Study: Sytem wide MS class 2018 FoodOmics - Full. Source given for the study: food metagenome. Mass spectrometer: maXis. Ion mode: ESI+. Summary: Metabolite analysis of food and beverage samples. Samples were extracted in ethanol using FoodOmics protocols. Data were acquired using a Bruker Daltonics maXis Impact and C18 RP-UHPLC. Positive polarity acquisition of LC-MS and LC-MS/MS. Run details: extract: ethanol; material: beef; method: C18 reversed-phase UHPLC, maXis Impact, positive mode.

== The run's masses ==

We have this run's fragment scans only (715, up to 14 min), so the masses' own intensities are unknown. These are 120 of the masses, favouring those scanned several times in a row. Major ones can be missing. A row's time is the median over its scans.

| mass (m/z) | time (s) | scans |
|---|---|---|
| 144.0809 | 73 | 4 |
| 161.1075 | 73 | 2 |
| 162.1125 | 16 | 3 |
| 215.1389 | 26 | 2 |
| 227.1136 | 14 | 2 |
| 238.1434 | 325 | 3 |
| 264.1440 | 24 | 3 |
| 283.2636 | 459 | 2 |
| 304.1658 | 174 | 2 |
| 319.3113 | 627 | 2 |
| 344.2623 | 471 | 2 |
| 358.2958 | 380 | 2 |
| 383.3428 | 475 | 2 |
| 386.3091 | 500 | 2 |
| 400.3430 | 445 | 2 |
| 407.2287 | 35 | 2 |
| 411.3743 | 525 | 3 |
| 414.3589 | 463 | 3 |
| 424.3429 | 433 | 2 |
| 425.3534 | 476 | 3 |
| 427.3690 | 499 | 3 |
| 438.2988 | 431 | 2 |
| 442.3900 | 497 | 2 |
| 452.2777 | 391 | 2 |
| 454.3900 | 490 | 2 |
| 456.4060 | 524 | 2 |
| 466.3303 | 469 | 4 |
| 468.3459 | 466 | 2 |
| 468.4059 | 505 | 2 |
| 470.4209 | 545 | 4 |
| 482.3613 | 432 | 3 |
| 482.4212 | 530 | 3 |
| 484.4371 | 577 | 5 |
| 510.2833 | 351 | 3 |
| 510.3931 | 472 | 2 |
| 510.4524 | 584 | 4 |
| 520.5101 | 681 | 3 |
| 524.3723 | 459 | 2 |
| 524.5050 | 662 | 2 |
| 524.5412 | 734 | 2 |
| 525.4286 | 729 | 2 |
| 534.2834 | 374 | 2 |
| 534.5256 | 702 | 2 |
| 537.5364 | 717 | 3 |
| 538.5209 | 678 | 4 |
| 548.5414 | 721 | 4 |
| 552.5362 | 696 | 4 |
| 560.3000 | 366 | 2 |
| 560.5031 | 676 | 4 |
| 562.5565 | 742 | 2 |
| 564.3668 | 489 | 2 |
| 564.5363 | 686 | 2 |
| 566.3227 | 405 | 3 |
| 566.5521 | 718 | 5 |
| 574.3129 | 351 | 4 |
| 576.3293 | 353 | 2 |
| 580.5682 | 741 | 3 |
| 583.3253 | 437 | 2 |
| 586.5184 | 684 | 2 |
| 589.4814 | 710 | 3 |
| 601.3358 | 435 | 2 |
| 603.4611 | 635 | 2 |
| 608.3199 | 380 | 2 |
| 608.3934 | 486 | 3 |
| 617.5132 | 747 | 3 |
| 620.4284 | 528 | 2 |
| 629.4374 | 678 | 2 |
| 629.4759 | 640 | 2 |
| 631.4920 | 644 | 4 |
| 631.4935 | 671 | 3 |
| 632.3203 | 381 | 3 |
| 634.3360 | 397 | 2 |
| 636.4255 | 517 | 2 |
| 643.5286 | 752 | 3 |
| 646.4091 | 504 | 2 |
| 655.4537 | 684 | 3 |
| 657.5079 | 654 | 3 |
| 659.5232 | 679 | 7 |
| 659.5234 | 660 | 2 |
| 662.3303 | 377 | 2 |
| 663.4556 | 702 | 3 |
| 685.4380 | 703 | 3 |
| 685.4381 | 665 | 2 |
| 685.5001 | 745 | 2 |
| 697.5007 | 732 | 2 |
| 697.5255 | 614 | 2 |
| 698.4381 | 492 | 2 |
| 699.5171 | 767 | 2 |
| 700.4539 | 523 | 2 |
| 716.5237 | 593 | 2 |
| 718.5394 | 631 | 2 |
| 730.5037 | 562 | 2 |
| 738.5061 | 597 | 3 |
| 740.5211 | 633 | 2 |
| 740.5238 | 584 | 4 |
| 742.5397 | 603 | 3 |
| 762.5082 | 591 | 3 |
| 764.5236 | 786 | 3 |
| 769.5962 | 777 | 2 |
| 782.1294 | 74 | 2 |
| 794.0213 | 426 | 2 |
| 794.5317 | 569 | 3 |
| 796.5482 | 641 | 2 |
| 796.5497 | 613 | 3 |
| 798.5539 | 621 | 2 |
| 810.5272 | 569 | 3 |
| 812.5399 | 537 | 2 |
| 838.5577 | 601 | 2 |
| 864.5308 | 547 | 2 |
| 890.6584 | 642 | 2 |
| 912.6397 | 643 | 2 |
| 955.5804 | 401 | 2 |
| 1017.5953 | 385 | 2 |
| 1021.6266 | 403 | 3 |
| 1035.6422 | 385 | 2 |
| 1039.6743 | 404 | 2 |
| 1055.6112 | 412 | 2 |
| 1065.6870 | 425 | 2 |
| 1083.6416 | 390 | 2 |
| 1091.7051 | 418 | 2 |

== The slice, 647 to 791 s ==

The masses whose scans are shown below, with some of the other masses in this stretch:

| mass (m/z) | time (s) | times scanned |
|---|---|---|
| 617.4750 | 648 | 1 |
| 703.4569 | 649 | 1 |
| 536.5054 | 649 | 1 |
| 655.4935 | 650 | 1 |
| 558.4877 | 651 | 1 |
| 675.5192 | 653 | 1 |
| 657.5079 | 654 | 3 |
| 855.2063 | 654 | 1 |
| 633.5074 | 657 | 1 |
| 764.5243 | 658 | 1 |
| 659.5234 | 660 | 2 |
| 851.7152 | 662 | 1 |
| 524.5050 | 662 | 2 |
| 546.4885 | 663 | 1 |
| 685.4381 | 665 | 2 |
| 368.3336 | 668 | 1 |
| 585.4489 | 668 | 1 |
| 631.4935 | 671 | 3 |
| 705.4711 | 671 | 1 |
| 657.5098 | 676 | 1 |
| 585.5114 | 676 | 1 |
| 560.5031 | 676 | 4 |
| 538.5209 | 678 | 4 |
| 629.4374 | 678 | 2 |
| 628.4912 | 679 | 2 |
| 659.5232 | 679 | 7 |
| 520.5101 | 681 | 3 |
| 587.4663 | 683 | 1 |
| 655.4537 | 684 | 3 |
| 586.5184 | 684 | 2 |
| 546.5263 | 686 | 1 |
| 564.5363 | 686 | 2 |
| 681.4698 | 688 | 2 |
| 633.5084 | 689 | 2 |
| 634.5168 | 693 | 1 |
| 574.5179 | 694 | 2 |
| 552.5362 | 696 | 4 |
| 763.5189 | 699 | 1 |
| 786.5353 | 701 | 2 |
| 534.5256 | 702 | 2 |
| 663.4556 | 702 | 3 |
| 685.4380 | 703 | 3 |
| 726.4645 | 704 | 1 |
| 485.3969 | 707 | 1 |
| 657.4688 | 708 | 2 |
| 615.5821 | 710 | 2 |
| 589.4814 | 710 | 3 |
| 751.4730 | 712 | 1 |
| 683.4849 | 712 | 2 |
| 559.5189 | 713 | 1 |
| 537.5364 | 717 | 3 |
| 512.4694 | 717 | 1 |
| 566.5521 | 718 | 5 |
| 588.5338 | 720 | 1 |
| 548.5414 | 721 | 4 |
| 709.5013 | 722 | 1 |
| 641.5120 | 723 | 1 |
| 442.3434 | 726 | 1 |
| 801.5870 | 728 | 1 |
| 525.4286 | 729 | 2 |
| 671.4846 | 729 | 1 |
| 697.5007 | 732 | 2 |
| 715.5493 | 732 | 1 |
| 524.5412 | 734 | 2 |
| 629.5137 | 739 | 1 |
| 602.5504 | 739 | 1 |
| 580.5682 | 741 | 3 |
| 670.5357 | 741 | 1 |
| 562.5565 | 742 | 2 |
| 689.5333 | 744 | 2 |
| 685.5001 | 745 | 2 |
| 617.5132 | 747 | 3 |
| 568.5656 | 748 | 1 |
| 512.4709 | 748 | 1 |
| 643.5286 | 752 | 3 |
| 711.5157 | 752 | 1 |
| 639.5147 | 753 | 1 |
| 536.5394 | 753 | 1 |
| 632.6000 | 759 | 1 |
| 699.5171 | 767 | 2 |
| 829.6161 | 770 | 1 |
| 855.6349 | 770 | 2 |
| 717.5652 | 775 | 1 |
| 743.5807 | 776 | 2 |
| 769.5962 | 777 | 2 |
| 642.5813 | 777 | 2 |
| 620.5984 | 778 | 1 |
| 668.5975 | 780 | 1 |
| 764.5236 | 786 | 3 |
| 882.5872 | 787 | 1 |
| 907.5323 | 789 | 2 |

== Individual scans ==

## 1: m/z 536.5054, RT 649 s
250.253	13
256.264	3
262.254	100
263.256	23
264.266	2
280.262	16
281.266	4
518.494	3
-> Tentatively the lipid Cer 34:2;O2 (C34H65NO3, [M+H]+).
Annotated peaks:
  250.253: C17H32N+
  262.254: C18H32N+

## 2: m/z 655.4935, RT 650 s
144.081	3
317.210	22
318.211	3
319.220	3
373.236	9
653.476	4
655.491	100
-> Ion formula probably C39H68NaO6+.
Annotated peaks:
  317.210: C18H30NaO3+
  373.236: C21H34NaO4+
  655.491: C39H68NaO6+ (precursor)

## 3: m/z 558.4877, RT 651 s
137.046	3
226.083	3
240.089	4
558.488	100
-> Elutes with scan 1, and together they fit one molecule, C34H65NO3, as [M+H]+ there and [M+Na]+ here. The ion is then C34H65NNaO3+.

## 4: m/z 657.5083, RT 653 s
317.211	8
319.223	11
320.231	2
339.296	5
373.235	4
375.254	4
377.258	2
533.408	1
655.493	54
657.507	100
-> The ion is C39H70NaO6+.

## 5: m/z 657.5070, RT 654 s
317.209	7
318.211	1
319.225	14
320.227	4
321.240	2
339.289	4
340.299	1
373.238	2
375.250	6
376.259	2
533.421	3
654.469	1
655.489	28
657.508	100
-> The ion is C39H70NaO6+.

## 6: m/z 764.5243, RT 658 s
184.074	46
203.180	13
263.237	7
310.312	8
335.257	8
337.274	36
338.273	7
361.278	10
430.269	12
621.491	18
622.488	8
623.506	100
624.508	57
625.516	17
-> The ion is C43H75NO8P+. Class: Glycerophospholipids.
Annotated peaks:
  203.180: C15H23+
  263.237: C18H31O+
  310.312: C20H40NO+
  337.274: C21H37O3+
  361.278: C26H35N+•
  621.491: C41H65O4+
  623.506: C41H67O4+

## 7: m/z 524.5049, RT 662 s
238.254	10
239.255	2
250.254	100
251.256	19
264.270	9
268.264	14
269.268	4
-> Ion C33H66NO3+, likely [M+H]+ of C33H65NO3; structure open. Class: Sphingolipids.
Annotated peaks:
  238.254: C16H32N+
  250.254: C17H32N+
  264.270: C18H34N+
  268.264: C17H34NO+

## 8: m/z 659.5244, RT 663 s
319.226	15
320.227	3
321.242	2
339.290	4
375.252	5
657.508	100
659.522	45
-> The ion is C39H72NaO6+.

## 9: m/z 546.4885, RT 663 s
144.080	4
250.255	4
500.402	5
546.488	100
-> Elutes with scan 7, and together they fit one molecule, C33H65NO3, as [M+H]+ there and [M+Na]+ here. The ion is then C33H65NNaO3+.

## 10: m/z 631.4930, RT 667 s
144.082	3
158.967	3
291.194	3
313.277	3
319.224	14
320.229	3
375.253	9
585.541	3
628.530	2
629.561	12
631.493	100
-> Ion formula probably C37H68NaO6+. A better scan would help confirm this.

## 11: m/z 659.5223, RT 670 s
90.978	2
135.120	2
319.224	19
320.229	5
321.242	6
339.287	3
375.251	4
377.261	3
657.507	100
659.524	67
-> The ion is C39H72NaO6+.

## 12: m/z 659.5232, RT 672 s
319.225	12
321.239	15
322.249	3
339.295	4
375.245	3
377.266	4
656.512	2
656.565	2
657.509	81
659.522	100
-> The ion is C39H72NaO6+.

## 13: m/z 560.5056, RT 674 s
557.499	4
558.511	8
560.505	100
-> Reads as inorganic or metal-containing ion. A better scan would help confirm this.

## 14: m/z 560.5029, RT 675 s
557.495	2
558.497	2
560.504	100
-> The ion is C34H67NNaO3+. This ion alone may not settle the call.

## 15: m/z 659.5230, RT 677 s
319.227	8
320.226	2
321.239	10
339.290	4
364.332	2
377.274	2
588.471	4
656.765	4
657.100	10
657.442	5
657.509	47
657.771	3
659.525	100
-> The ion is C39H72NaO6+. A better scan would help confirm this.

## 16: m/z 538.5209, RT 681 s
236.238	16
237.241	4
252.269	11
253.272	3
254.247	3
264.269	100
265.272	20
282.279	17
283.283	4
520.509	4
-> Level 3: Cer 18:1;O2/16:0 | C34H67NO3 | [M+H]+.
Annotated peaks:
  236.238: C16H30N+
  252.269: C17H34N+
  264.269: C18H34N+
  282.279: C18H36NO+

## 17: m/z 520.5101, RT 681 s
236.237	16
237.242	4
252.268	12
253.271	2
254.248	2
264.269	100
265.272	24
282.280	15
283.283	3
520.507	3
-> Elutes with scan 16, and the two masses fit one molecule, C34H67NO3, as [M+H]+ there and [M+H-H2O]+ here. ceramide; Cer 18:1;O2/16:0; C34H67NO3; [M+H-H2O]+.
Annotated peaks:
  236.237: C16H30N+
  252.268: C17H34N+
  264.269: C18H34N+
  282.280: C18H36NO+
  520.507: C34H66NO2+ (precursor)

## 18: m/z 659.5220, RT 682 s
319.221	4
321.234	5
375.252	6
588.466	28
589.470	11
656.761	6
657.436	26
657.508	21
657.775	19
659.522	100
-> Ion formula probably C39H72NaO6+. A better scan would help confirm this.

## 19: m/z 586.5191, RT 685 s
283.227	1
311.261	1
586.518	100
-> [M+Na]+ of Cer 36:2;O2, C36H69NO3. This ion alone may not settle the call.
Annotated peaks:
  283.227: C17H31O3+
  586.518: C36H69NNaO3+ (precursor)

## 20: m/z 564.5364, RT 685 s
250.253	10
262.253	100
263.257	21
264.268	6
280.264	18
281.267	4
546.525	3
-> Comes out with scan 19, and together they fit one molecule, C36H69NO3, as [M+Na]+ there and [M+H]+ here. So this ion is probably C36H70NO3+.
Annotated peaks:
  250.253: C17H32N+
  262.253: C18H32N+
  264.268: C18H34N+
  280.264: C18H34NO+

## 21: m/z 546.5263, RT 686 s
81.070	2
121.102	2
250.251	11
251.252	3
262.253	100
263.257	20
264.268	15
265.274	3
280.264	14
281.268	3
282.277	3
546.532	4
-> Tentatively the lipid Cer 36:2;O2 (C36H69NO3, [M+H-H2O]+).
Annotated peaks:
  262.253: C18H32N+
  280.264: C18H34NO+
  546.532: C36H68NO2+ (precursor)

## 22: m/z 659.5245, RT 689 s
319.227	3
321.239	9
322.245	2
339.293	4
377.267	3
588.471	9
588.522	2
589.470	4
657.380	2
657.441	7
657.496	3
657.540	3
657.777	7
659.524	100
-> Ion formula probably C39H72NaO6+. A better scan would help confirm this.

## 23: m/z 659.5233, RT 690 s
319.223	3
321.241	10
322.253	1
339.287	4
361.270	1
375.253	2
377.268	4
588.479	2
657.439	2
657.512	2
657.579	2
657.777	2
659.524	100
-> Ion C39H72NaO6+, likely [M+Na]+ of C39H72O6; structure open. Class: Glycerolipids. A better scan would help confirm this.
Annotated peaks:
  321.241: C18H34NaO3+
  339.287: C19H40NaO3+
  375.253: C21H36NaO4+
  659.524: C39H72NaO6+ (precursor)
Structure candidates for C39H72O6 [M+Na]+, most likely first:
  CCCCCCC(O)CC=CCCCCCCCC(=O)OCCCOC(=O)CCCCCCCC=CCC(O)CCCCCC 9%
  CCCCCCC(O)CC=CCCCCCCCC(=O)OCC(C)OC(=O)CCCCCCCC=CCC(O)CCCCCC 5%
  other 86%

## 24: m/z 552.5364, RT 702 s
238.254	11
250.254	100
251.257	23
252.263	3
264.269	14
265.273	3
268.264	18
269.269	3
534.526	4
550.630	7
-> Ion C35H70NO3+, likely [M+H]+ of C35H69NO3; structure open. Class: Sphingolipids.
Annotated peaks:
  238.254: C16H32N+
  250.254: C17H32N+
  264.269: C18H34N+
  268.264: C17H34NO+

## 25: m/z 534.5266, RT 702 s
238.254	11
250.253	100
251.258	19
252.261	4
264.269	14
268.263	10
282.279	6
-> Ion formula probably C35H68NO2+. This ion alone may not settle the call.
Annotated peaks:
  238.254: C16H32N+
  250.253: C17H32N+
  264.269: C18H34N+
  268.263: C17H34NO+
  282.279: C18H36NO+

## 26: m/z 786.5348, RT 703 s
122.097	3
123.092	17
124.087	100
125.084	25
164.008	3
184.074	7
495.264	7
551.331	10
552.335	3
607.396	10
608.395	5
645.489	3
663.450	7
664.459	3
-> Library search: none. No formula scored well. Low-mass fragments fit 124.087 C6H10N3+, 123.092 C7H11N2+.

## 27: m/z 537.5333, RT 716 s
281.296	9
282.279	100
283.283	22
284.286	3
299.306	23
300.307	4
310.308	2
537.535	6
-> Tentatively N-[2-(hexadecanoylamino)ethyl]hexadecanamide, CCCCCCCCCCCCCCCC(=O)NCCNC(=O)CCCCCCCCCCCCCCC or a related isomer (C34H68N2O2, [M+H]+). Class: Fatty Acyls.
Annotated peaks:
  281.296: C18H37N2+
  282.279: C18H36NO+
  299.306: C18H39N2O+
  537.535: C34H69N2O2+ (precursor)

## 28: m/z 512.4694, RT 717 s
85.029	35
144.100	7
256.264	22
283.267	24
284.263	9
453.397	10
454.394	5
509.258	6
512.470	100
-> The ion is C31H62NO4+. Class: Fatty Acyls.
Annotated peaks:
  85.029: C4H5O2+
  256.264: C16H34NO+
  453.397: C28H53O4+ (C3H9N lost)
  512.470: C31H62NO4+ (precursor)

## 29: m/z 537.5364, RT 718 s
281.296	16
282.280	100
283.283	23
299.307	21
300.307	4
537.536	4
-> Tentatively N-[2-(hexadecanoylamino)ethyl]hexadecanamide, CCCCCCCCCCCCCCCC(=O)NCCNC(=O)CCCCCCCCCCCCCCC or a related isomer (C34H68N2O2, [M+H]+). Class: Fatty Acyls.
Annotated peaks:
  281.296: C18H37N2+
  282.280: C18H36NO+
  299.307: C18H39N2O+
  537.536: C34H69N2O2+ (precursor)

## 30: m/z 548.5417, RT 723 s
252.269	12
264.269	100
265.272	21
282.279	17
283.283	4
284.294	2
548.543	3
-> [M+H-H2O]+ of Cer 18:1;O2/18:0, C36H71NO3 (rule-based lipid annotation). Double-bond positions are not determined.
Annotated peaks:
  252.269: C17H34N+
  264.269: C18H34N+
  282.279: C18H36NO+
  548.543: C36H70NO2+ (precursor)

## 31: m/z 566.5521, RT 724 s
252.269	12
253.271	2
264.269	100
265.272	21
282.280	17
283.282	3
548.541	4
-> Comes out with scan 30, and together they fit one molecule, C36H71NO3, as [M+H-H2O]+ there and [M+H]+ here. Cer 18:1;O2/18:0, C36H71NO3, [M+H]+; ceramide by its class-specific fragments.
Annotated peaks:
  252.269: C17H34N+
  264.269: C18H34N+
  282.280: C18H36NO+

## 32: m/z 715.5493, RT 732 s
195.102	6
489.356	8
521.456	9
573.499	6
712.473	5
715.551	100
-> Ion formula probably C43H72N4NaO3+.
Annotated peaks:
  195.102: C11H15O3+
  489.356: C29H46N4NaO+
  521.456: C32H58N4Na+
  715.551: C43H72N4NaO3+ (precursor)

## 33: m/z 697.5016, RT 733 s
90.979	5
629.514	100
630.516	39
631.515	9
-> Reads as inorganic or metal-containing ion.

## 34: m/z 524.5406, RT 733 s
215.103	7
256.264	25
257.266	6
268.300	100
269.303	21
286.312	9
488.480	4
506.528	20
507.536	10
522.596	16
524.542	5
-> Ion C34H70NO2+, likely [M+H]+ of C34H69NO2; structure open.
Annotated peaks:
  256.264: C16H34NO+
  268.300: C18H38N+
  286.312: C18H40NO+
  524.542: C34H70NO2+ (precursor)

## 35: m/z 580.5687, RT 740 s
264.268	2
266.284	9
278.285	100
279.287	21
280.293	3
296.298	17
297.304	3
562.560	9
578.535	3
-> Tentatively the lipid Cer 37:1;O2 (C37H73NO3, [M+H]+).
Annotated peaks:
  266.284: C18H36N+
  278.285: C19H36N+

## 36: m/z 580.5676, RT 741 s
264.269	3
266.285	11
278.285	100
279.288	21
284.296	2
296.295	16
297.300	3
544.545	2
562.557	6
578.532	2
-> Tentatively the lipid Cer 37:1;O2 (C37H73NO3, [M+H]+).
Annotated peaks:
  266.285: C18H36N+
  278.285: C19H36N+
  296.295: C19H38NO+
  562.557: C37H72NO2+ (H2O lost)

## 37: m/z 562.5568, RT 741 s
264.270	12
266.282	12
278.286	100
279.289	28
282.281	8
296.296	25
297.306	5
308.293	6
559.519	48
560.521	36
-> Appears at about the same time as scan 35, and the two masses fit one molecule, C37H73NO3, as [M+H]+ there and [M+H-H2O]+ here. That would make the ion C37H72NO2+.

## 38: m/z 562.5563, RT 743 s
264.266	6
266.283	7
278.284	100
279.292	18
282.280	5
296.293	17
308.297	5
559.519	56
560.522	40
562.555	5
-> Elutes with scan 35, and the two masses fit one molecule, C37H73NO3, as [M+H]+ there and [M+H-H2O]+ here. The ion is then C37H72NO2+.
Annotated peaks:
  278.284: C19H36N+
  282.280: C18H36NO+
  308.297: C20H38NO+
  562.555: C37H72NO2+ (precursor)

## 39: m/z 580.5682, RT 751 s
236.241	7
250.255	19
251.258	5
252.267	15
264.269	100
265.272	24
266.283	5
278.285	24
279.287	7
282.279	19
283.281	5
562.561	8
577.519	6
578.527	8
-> [M+H]+ of Cer 18:1;O2/19:0, C37H73NO3 (rule-based lipid annotation).
Annotated peaks:
  250.255: C17H32N+
  264.269: C18H34N+
  278.285: C19H36N+
  282.279: C18H36NO+

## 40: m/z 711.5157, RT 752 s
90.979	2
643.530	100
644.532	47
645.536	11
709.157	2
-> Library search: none. Tentative formulas, best first: C41H76O5PS+, score 0.11.

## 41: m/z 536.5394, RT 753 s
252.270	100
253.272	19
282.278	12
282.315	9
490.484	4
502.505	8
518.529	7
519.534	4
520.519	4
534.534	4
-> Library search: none. Tentative formulas, best first: C35H70NO2+, score 0.71. Assuming C35H70NO2+: fragment formulas: 518.529 C35H68NO+, 282.315 C19H40N+, 252.270 C17H34N+.

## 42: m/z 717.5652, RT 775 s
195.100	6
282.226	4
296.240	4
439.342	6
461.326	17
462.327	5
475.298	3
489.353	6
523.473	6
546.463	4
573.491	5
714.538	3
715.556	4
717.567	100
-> Ion formula probably C42H78NaO7+.
Annotated peaks:
  195.100: C9H16NaO3+
  461.326: C26H46NaO5+
  573.491: C37H65O4+
  717.567: C42H78NaO7+ (precursor)

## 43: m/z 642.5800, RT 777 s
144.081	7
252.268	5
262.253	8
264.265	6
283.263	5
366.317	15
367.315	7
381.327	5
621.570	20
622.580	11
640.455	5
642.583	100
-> The ion is C40H77NNaO3+. This ion alone may not settle the call.

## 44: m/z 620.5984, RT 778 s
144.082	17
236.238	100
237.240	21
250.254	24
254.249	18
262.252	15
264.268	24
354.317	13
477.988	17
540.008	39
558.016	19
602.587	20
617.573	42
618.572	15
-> Tentatively the lipid Cer 40:2;O2 (C40H77NO3, [M+H]+).
Annotated peaks:
  144.082: C10H10N+
  236.238: C16H30N+
  250.254: C17H32N+
  254.249: C16H32NO+
  264.268: C18H34N+
  602.587: C40H76NO2+ (H2O lost)

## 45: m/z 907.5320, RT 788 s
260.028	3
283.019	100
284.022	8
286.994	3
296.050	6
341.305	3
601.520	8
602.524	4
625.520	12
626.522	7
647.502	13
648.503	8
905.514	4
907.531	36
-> [M+Na]+ of PI 38:5, C47H81O13P.
Annotated peaks:
  283.019: C6H13NaO9P+
  907.531: C47H81NaO13P+ (precursor)

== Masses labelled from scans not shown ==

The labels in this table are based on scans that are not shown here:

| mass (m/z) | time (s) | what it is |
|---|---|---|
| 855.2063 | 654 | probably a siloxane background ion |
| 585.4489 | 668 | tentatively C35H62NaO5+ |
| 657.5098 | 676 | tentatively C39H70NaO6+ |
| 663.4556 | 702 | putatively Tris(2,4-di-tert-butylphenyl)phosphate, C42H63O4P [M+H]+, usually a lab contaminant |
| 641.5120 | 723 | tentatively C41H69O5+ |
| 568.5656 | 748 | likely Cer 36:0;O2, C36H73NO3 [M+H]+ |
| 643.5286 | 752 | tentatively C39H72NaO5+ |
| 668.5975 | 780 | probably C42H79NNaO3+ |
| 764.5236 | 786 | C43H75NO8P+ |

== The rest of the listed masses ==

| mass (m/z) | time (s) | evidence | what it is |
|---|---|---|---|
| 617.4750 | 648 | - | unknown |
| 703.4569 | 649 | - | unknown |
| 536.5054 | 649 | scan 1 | tentatively Cer 34:2;O2, C34H65NO3 [M+H]+ |
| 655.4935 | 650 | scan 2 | tentatively C39H68NaO6+ |
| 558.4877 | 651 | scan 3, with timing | probably [M+Na]+ of the molecule that gives 536.5054 (tentatively Cer 34:2;O2) |
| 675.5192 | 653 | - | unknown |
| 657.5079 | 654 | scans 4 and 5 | probably C39H70NaO6+ |
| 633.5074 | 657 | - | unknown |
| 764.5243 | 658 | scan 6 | C43H75NO8P+ |
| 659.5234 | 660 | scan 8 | probably C39H72NaO6+ |
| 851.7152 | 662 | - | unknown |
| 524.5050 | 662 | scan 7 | probably C33H65NO3 [M+H]+ |
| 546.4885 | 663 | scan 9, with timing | probably [M+Na]+ of the molecule that gives 524.5050 (C33H65NO3) |
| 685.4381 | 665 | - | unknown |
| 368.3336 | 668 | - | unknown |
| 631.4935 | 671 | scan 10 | tentatively C37H68NaO6+ |
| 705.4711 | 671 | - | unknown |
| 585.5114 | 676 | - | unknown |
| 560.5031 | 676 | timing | probably [M+Na]+ of the molecule that gives 538.5209 (Cer 18:1;O2/16:0) |
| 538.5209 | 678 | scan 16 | Cer 18:1;O2/16:0, C34H67NO3 [M+H]+ |
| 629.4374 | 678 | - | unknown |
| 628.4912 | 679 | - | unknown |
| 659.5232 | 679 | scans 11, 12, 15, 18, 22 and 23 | probably C39H72O6 [M+Na]+ |
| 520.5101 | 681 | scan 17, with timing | probably [M+H-H2O]+ of the molecule that gives 538.5209 (Cer 18:1;O2/16:0) |
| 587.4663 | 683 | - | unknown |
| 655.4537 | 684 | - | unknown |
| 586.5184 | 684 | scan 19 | likely Cer 36:2;O2, C36H69NO3 [M+Na]+ |
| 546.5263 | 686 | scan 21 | tentatively Cer 36:2;O2, C36H69NO3 [M+H-H2O]+ |
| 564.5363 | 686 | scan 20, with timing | probably [M+H]+ of the molecule that gives 586.5184 (likely Cer 36:2;O2) |
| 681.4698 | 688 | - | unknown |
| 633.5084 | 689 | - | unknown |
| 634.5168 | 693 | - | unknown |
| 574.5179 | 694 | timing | probably [M+Na]+ of the molecule that gives 552.5362 (C35H69NO3) |
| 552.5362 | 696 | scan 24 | probably C35H69NO3 [M+H]+ |
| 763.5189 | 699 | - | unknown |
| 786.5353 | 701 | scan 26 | unknown |
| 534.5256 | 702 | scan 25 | tentatively C35H68NO2+ |
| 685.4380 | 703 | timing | probably [M+Na]+ of the molecule that gives 663.4556 (putatively Tris(2,4-di-tert-butylphenyl)phosphate), usually a lab contaminant |
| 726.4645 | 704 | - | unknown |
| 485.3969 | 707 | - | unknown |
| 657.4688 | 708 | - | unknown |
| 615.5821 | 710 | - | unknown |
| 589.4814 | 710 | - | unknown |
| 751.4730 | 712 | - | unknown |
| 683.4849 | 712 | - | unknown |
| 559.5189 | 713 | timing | probably [M+Na]+ of the molecule that gives 537.5364 (tentatively N-[2-(hexadecanoylamino)ethyl]hexadecanamide or an isomer), usually a lab contaminant |
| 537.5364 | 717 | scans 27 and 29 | tentatively N-[2-(hexadecanoylamino)ethyl]hexadecanamide or an isomer, C34H68N2O2 [M+H]+, usually a lab contaminant |
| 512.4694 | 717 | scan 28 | C31H62NO4+ |
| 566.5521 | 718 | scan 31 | Cer 18:1;O2/18:0, C36H71NO3 [M+H]+ |
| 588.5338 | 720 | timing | probably [M+Na]+ of the molecule that gives 566.5521 (Cer 18:1;O2/18:0) |
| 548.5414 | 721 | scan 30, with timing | probably [M+H-H2O]+ of the molecule that gives 566.5521 (Cer 18:1;O2/18:0) |
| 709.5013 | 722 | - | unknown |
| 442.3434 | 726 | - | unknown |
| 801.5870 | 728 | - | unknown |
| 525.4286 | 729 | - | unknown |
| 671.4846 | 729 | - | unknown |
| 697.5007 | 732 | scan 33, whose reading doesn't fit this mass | unknown |
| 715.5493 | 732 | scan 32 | tentatively C43H72N4NaO3+ |
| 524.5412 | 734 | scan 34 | probably C34H69NO2 [M+H]+ |
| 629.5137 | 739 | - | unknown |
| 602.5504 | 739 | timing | probably [M+Na]+ of the molecule that gives 580.5682 (Cer 18:1;O2/19:0) |
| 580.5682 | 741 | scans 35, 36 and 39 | Cer 18:1;O2/19:0, C37H73NO3 [M+H]+ |
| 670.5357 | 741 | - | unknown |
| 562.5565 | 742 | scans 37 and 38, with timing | probably [M+H-H2O]+ of the molecule that gives 580.5682 (Cer 18:1;O2/19:0) |
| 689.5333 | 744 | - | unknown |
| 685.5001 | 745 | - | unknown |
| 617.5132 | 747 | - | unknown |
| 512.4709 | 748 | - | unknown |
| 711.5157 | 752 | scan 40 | unknown |
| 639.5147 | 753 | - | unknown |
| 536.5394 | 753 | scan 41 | unknown |
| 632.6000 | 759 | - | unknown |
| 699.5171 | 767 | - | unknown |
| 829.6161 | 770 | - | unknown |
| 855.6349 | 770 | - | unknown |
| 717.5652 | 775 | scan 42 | tentatively C42H78NaO7+ |
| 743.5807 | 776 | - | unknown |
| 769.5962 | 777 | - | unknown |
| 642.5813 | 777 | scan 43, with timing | probably [M+Na]+ of the molecule that gives 620.5984 (tentatively Cer 40:2;O2) |
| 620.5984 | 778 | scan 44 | tentatively Cer 40:2;O2, C40H77NO3 [M+H]+ |
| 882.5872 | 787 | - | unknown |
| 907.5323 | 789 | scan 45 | PI 38:5, C47H81O13P [M+Na]+ |

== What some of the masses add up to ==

- At 649 s, 2 masses probably come from one molecule, tentatively Cer 34:2;O2 (C34H65NO3): 536.5054 [M+H]+ and 558.4877 [M+Na]+.
- At 662 s, 2 masses probably come from one molecule, C33H65NO3: 524.5050 [M+H]+ and 546.4885 [M+Na]+.
- At 678 s, 3 masses probably come from one molecule, Cer 18:1;O2/16:0 (C34H67NO3): 538.5209 [M+H]+, 560.5031 [M+Na]+ and 520.5101 [M+H-H2O]+.
- At 684 s, 2 masses probably come from one molecule, likely Cer 36:2;O2 (C36H69NO3): 586.5184 [M+Na]+ and 564.5363 [M+H]+.
- At 696 s, 2 masses probably come from one molecule, C35H69NO3: 552.5362 [M+H]+ and 574.5179 [M+Na]+.
- At 702 s, 2 masses probably come from one molecule, putatively Tris(2,4-di-tert-butylphenyl)phosphate (C42H63O4P), usually a lab contaminant: 663.4556 [M+H]+ and 685.4380 [M+Na]+.
- At 717 s, 2 masses probably come from one molecule, tentatively N-[2-(hexadecanoylamino)ethyl]hexadecanamide or an isomer (C34H68N2O2), usually a lab contaminant: 537.5364 [M+H]+ and 559.5189 [M+Na]+.
- At 718 s, 3 masses probably come from one molecule, Cer 18:1;O2/18:0 (C36H71NO3): 566.5521 [M+H]+, 588.5338 [M+Na]+ and 548.5414 [M+H-H2O]+.
- At 741 s, 3 masses probably come from one molecule, Cer 18:1;O2/19:0 (C37H73NO3): 580.5682 [M+H]+, 602.5504 [M+Na]+ and 562.5565 [M+H-H2O]+.
- At 778 s, 2 masses probably come from one molecule, tentatively Cer 40:2;O2 (C40H77NO3): 620.5984 [M+H]+ and 642.5813 [M+Na]+.